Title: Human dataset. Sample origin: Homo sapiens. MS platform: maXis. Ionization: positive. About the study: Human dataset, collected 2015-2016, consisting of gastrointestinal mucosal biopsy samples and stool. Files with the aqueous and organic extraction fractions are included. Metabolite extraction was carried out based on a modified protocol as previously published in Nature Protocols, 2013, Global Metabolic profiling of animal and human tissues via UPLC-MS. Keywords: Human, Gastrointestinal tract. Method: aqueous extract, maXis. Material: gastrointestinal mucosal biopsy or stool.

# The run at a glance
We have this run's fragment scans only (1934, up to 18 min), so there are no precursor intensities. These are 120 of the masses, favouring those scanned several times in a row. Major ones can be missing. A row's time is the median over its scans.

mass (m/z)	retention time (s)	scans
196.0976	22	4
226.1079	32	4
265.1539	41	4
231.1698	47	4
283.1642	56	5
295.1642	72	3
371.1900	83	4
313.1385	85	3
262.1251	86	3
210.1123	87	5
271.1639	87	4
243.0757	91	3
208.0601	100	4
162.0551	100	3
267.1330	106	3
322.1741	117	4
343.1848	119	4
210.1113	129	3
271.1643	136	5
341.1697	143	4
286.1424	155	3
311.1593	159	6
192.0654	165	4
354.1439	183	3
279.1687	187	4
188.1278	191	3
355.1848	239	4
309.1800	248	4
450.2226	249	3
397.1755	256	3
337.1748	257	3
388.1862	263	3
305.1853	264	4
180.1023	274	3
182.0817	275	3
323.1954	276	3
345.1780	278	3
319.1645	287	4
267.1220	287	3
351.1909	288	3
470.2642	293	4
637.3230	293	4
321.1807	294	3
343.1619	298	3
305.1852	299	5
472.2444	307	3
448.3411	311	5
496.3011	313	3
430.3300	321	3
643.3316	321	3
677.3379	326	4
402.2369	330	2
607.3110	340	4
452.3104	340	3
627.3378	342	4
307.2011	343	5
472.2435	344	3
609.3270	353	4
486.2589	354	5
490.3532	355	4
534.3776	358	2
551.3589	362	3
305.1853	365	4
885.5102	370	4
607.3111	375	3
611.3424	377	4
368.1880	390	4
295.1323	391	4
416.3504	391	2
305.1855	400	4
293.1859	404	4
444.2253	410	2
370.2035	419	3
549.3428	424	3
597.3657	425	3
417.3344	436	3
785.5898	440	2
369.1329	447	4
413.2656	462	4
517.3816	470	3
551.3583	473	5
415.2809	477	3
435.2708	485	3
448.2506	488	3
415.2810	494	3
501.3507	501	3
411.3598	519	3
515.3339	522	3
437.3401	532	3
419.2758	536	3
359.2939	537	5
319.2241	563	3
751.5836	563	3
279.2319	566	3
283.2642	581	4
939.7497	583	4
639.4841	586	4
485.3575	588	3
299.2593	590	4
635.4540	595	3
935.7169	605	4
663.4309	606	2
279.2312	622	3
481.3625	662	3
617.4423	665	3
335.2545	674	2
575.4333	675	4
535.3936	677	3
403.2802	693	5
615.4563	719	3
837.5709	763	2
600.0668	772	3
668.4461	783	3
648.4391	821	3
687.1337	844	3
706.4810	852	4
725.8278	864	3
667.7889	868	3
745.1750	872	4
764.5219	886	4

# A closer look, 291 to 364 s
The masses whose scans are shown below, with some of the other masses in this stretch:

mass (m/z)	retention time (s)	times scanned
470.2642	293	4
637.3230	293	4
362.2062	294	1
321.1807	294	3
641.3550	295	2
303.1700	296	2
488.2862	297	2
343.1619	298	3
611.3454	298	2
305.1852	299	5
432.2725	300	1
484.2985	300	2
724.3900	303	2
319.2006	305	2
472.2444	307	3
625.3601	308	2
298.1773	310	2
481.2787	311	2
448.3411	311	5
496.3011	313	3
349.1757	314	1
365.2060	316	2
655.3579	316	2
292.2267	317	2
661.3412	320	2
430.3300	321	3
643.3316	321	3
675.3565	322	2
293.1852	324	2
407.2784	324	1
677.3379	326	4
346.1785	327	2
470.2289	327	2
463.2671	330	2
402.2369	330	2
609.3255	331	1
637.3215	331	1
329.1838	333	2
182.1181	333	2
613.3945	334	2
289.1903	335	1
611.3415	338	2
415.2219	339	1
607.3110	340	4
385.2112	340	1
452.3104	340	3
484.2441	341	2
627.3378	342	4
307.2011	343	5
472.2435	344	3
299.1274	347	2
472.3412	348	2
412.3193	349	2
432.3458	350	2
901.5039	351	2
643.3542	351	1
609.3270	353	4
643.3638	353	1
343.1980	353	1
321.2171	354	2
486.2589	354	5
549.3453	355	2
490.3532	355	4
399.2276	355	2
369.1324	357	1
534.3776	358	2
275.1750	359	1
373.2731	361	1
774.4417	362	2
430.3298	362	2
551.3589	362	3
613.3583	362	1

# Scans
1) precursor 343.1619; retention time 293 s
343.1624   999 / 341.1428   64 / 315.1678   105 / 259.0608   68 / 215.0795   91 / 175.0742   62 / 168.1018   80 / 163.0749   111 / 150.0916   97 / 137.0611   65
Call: Ion C17H24N2NaO4+, likely [M+Na]+ of C17H24N2O4; structure open. This ion alone may not settle the call.

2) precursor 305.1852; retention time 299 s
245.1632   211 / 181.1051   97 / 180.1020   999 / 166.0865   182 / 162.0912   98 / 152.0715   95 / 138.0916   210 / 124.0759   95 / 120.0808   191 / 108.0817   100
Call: Peaks explained: 245.1632 C15H21N2O+, 180.1020 C10H14NO2+, 166.0865 C9H12NO2+, 138.0916 C8H12NO+, 120.0808 C8H10N+, 108.0817 C7H10N+. The ion is C17H25N2O3+.

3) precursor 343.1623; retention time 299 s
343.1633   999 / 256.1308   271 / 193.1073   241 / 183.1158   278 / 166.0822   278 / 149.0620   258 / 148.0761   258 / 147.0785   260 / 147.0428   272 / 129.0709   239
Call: Ion C17H24N2NaO4+, likely [M+Na]+ of C17H24N2O4; structure open. This ion alone may not settle the call.

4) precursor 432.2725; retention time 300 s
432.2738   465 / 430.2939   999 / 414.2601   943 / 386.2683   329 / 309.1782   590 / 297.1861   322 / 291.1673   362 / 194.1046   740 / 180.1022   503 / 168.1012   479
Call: Tentative composition C25H38NO5+.

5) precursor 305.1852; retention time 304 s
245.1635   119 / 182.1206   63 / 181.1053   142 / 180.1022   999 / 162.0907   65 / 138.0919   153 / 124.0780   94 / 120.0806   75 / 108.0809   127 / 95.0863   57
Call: Tentative composition C17H25N2O3+.

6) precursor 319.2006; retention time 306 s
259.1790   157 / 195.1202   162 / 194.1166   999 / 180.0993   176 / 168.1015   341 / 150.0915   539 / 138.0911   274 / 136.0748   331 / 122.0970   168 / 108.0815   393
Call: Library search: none. Candidate ion formulas, none certain: C18H27N2O3+, score 0.55. If right, neutral C18H26N2O3, [M+H]+. Precursor loses C2H4O2 to 259.1790. Fragments with one fitting formula: 122.0970 C8H12N+, 108.0815 C7H10N+.

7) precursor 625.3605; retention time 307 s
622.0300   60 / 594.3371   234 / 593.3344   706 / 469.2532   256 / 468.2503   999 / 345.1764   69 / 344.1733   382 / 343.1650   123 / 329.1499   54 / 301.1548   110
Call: Ion C34H49N4O7+, likely [M+H]+ of C34H48N4O7; structure open.

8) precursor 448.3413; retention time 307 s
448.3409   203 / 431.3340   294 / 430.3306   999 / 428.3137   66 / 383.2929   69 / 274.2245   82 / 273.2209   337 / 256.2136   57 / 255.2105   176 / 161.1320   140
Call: The ion is C27H46NO4+. Class: Steroids and steroid derivatives.

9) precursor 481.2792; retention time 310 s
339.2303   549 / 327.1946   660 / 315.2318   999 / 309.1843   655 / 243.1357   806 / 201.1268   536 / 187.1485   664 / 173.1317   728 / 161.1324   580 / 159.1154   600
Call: Tentative composition C26H41O8+.

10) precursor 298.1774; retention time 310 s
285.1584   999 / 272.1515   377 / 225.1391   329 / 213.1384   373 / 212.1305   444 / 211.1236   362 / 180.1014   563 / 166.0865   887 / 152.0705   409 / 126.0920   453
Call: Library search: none. No formula scored well. Fragments with one fitting formula: 126.0920 C7H12NO+.

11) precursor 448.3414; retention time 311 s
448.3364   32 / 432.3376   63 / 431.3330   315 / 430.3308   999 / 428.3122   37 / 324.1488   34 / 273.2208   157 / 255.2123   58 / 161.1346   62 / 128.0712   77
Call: The ion is C27H46NO4+.

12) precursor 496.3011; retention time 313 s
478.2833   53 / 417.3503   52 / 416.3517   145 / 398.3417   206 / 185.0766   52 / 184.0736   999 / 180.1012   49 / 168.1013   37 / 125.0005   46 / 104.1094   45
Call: Ion C23H47NO8P+, likely [M+H]+ of C23H46NO8P; structure open. Class: Glycerophospholipids. A better scan would help confirm this.

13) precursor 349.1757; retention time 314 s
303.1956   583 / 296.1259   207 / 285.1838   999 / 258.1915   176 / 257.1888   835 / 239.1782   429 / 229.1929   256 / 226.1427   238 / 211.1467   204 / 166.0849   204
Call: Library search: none. No formula scored well.

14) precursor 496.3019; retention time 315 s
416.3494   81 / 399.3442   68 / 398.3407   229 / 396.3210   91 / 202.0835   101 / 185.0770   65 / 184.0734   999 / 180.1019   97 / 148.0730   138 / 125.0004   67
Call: Fragments: 396.3210 C20H47NO4P+, 202.0835 C5H17NO5P+, 184.0734 C5H15NO4P+, 180.1019 C10H14NO2+. Ion C23H47NO8P+, likely [M+H]+ of C23H46NO8P; structure open. Class: Glycerophospholipids.

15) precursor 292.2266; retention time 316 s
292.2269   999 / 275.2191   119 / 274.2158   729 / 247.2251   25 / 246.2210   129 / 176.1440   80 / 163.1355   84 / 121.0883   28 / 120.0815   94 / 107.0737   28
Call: Ion C18H30NO2+, likely [M+H]+ of C18H29NO2; structure open.

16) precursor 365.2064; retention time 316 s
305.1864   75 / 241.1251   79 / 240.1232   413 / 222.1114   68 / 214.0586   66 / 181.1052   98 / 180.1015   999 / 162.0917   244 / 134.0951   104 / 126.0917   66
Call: Tentative composition C19H29N2O5+. A better scan would help confirm this.

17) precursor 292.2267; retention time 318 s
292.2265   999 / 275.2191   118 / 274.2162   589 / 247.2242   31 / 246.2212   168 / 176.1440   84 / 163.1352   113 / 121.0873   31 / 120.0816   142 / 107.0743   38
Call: Peaks explained: 274.2162 C18H28NO+, 246.2212 C17H28N+, 176.1440 C12H18N+, 120.0816 C8H10N+. Ion C18H30NO2+, likely [M+H]+ of C18H29NO2; structure open.

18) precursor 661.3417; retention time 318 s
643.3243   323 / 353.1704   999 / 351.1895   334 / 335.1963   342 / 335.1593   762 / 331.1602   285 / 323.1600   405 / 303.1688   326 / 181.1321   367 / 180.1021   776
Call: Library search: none. No formula scored well.

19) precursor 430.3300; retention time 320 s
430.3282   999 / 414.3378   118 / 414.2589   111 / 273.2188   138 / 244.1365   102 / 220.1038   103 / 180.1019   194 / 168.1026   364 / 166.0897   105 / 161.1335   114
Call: Tentative composition C27H44NO3+.

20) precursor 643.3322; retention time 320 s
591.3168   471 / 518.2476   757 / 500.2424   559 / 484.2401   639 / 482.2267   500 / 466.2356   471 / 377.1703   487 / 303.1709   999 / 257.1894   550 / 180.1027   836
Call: Tentative composition C28H47N6O11+. This spectrum alone may not be enough to confirm it.

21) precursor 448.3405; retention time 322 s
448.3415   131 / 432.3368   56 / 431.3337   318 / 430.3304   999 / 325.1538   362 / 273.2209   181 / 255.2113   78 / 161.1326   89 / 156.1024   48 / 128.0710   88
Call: The ion is C27H46NO4+. Class: Steroids and steroid derivatives.

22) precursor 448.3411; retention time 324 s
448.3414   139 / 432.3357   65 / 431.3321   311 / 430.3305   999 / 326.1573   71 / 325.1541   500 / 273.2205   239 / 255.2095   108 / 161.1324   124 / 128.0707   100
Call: The ion is C27H46NO4+. Class: Steroids and steroid derivatives.

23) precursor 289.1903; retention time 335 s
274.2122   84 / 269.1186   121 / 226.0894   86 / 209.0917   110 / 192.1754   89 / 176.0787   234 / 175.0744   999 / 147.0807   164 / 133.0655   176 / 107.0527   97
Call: Ion C17H25N2O2+, likely [M+H]+ of C17H24N2O2; structure open.

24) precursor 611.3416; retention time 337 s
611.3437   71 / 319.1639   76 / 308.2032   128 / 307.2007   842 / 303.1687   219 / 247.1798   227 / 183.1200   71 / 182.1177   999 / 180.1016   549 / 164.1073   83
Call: Fragment formulas: 307.2007 C17H27N2O3+, 247.1798 C15H23N2O+, 182.1177 C10H16NO2+, 180.1016 C10H14NO2+. Ion C33H47N4O7+, likely [M+H]+ of C33H46N4O7; structure open. Class: Tetrapyrroles and derivatives.

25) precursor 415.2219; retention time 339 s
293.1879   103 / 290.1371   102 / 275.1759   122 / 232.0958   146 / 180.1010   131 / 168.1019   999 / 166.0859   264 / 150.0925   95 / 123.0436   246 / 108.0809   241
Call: The ion is C23H31N2O5+.

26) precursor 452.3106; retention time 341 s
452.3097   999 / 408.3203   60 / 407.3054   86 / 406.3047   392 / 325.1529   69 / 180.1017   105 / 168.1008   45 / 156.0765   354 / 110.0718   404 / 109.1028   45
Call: Ion C24H42N3O5+, likely [M+H]+ of C24H41N3O5; structure open. Class: Carboxylic acids and derivatives.
Candidates for C24H41N3O5 [M+H]+, with the chance of each: O=C(O)CCCCCCCCCCCCCCCCC(=O)NC(Cc1cnc[nH]1)C(=O)O (in silico), p=0.12; O=C(CCCCCCCC1OC1CCCCCCCCO)NC(Cc1cnc[nH]1)C(=O)O (in silico), p=0.04; not listed, p=0.84

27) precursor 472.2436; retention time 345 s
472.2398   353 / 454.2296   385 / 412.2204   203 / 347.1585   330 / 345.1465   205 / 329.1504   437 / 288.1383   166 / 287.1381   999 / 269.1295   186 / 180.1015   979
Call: Assigned ions: 287.1381 C16H19N2O3+, 180.1015 C10H14NO2+. Ion C25H34N3O6+, likely [M+H]+ of C25H33N3O6; structure open.

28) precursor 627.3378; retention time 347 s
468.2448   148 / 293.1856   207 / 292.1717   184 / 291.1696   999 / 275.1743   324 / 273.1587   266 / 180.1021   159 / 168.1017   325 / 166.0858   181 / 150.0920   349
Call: Fragment formulas: 291.1696 C16H23N2O3+, 150.0920 C9H12NO+. Ion C33H47N4O8+, likely [M+H]+ of C33H46N4O8; structure open. Class: Tetrapyrroles and derivatives.

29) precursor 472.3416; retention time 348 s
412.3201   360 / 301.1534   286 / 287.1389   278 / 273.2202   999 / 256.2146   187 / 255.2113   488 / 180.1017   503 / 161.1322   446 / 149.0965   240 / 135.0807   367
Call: The ion is C29H46NO4+. Class: Steroids and steroid derivatives.

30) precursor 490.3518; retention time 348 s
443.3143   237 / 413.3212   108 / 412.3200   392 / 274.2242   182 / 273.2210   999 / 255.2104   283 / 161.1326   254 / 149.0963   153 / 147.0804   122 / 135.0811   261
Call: Ion C29H48NO5+, likely [M+H]+ of C29H47NO5; structure open. Class: Steroids and steroid derivatives.
Candidates for C29H47NO5 [M+H]+, with the chance of each: CC(=O)OC1CC(CO)CNC12OC1CC3C4CCC5CC(O)CCC5(C)C4CCC3(C)C1C2C (in silico), p=0.10; not listed, p=0.90

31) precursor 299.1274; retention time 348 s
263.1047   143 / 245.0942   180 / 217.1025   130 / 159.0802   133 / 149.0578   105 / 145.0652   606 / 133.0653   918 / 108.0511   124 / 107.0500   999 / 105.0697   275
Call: C18H18O4, [M+H]+: Enterolactone or an isomer (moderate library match). C1(Cc2cccc(O)c2)C(=O)OCC1Cc1cccc(O)c1

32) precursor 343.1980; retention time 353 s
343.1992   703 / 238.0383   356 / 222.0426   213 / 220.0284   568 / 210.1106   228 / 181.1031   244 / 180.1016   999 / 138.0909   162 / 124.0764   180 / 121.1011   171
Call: Tentative composition C18H28N2NaO3+. This ion alone may not settle the call.

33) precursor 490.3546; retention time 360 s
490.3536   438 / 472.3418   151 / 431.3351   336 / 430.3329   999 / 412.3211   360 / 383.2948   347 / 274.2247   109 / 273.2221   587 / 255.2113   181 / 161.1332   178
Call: Ion C29H48NO5+, likely [M+H]+ of C29H47NO5; structure open.
Candidates for C29H47NO5 [M+H]+, with the chance of each: CC(=O)OC1CC(CO)CNC12OC1CC3C4CCC5CC(O)CCC5(C)C4CCC3(C)C1C2C (in silico), p=0.15; CC(=O)OC1CCC2(C)C(CCC3C2CCC2(C)C3CC3OC4(NCC(CO)CC4O)C(C)C32)C1 (in silico), p=0.03; not listed, p=0.82

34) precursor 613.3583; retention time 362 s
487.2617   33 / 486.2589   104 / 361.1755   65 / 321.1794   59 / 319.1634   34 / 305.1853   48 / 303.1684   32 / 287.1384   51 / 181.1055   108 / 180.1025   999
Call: Assigned product ions: 486.2589 C26H36N3O6+, 361.1755 C19H25N2O5+, 287.1384 C16H19N2O3+, 180.1025 C10H14NO2+. Ion C33H49N4O7+, likely [M+H]+ of C33H48N4O7; structure open. Class: Tetrapyrroles and derivatives.

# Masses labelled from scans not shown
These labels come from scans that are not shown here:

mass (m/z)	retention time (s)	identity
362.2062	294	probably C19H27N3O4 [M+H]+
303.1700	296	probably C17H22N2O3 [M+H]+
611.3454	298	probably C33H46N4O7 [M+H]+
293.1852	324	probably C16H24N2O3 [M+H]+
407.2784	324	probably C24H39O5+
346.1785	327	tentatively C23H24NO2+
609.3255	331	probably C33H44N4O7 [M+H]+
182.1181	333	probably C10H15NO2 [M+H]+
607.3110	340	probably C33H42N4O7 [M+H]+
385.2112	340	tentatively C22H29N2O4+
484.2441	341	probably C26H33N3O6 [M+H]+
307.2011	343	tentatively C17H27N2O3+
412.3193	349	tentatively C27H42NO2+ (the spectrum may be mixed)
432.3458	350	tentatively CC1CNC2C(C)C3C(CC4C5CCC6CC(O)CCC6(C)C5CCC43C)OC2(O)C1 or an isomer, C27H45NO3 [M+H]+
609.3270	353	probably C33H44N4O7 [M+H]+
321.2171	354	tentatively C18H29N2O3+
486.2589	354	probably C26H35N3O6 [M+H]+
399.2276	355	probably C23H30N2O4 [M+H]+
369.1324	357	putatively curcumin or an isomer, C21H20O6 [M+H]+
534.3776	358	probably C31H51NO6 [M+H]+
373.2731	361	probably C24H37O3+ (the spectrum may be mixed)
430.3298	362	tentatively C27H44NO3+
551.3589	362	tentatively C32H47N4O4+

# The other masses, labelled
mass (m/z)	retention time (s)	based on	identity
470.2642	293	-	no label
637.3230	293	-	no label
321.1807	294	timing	probably [M+H]+ of the molecule that gives 343.1619 (C17H24N2O4)
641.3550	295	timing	probably [2M+H]+ of the molecule that gives 343.1619 (C17H24N2O4)
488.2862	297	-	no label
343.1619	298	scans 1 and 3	probably C17H24N2O4 [M+Na]+
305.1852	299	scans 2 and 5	C17H25N2O3+
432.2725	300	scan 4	tentatively C25H38NO5+
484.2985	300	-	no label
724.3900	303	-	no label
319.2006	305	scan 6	no label
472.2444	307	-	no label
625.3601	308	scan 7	probably C34H48N4O7 [M+H]+
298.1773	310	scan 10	no label
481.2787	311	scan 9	tentatively C26H41O8+
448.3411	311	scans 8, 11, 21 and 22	C27H46NO4+
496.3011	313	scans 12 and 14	probably C23H46NO8P [M+H]+
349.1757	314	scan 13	no label
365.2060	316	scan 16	tentatively C19H29N2O5+
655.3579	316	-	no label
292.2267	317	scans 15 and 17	probably C18H29NO2 [M+H]+
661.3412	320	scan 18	no label
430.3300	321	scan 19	tentatively C27H44NO3+
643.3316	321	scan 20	tentatively C28H47N6O11+
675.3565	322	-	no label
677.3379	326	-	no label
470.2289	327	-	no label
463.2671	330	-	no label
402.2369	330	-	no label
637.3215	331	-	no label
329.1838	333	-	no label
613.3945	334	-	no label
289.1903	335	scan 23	probably C17H24N2O2 [M+H]+
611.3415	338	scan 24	probably C33H46N4O7 [M+H]+
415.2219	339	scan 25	C23H31N2O5+
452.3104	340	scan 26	probably C24H41N3O5 [M+H]+
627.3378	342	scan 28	probably C33H46N4O8 [M+H]+
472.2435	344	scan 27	probably C25H33N3O6 [M+H]+
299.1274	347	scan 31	tentatively Enterolactone or an isomer, C18H18O4 [M+H]+
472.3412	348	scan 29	C29H46NO4+
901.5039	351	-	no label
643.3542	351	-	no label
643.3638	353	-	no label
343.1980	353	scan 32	tentatively C18H28N2NaO3+
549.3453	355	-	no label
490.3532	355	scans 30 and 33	probably C29H47NO5 [M+H]+
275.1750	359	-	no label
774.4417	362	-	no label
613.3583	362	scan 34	probably C33H48N4O7 [M+H]+

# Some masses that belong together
- At 298 s, 3 masses probably come from one molecule, C17H24N2O4: 343.1619 [M+Na]+, 321.1807 [M+H]+ and 641.3550 [2M+H]+.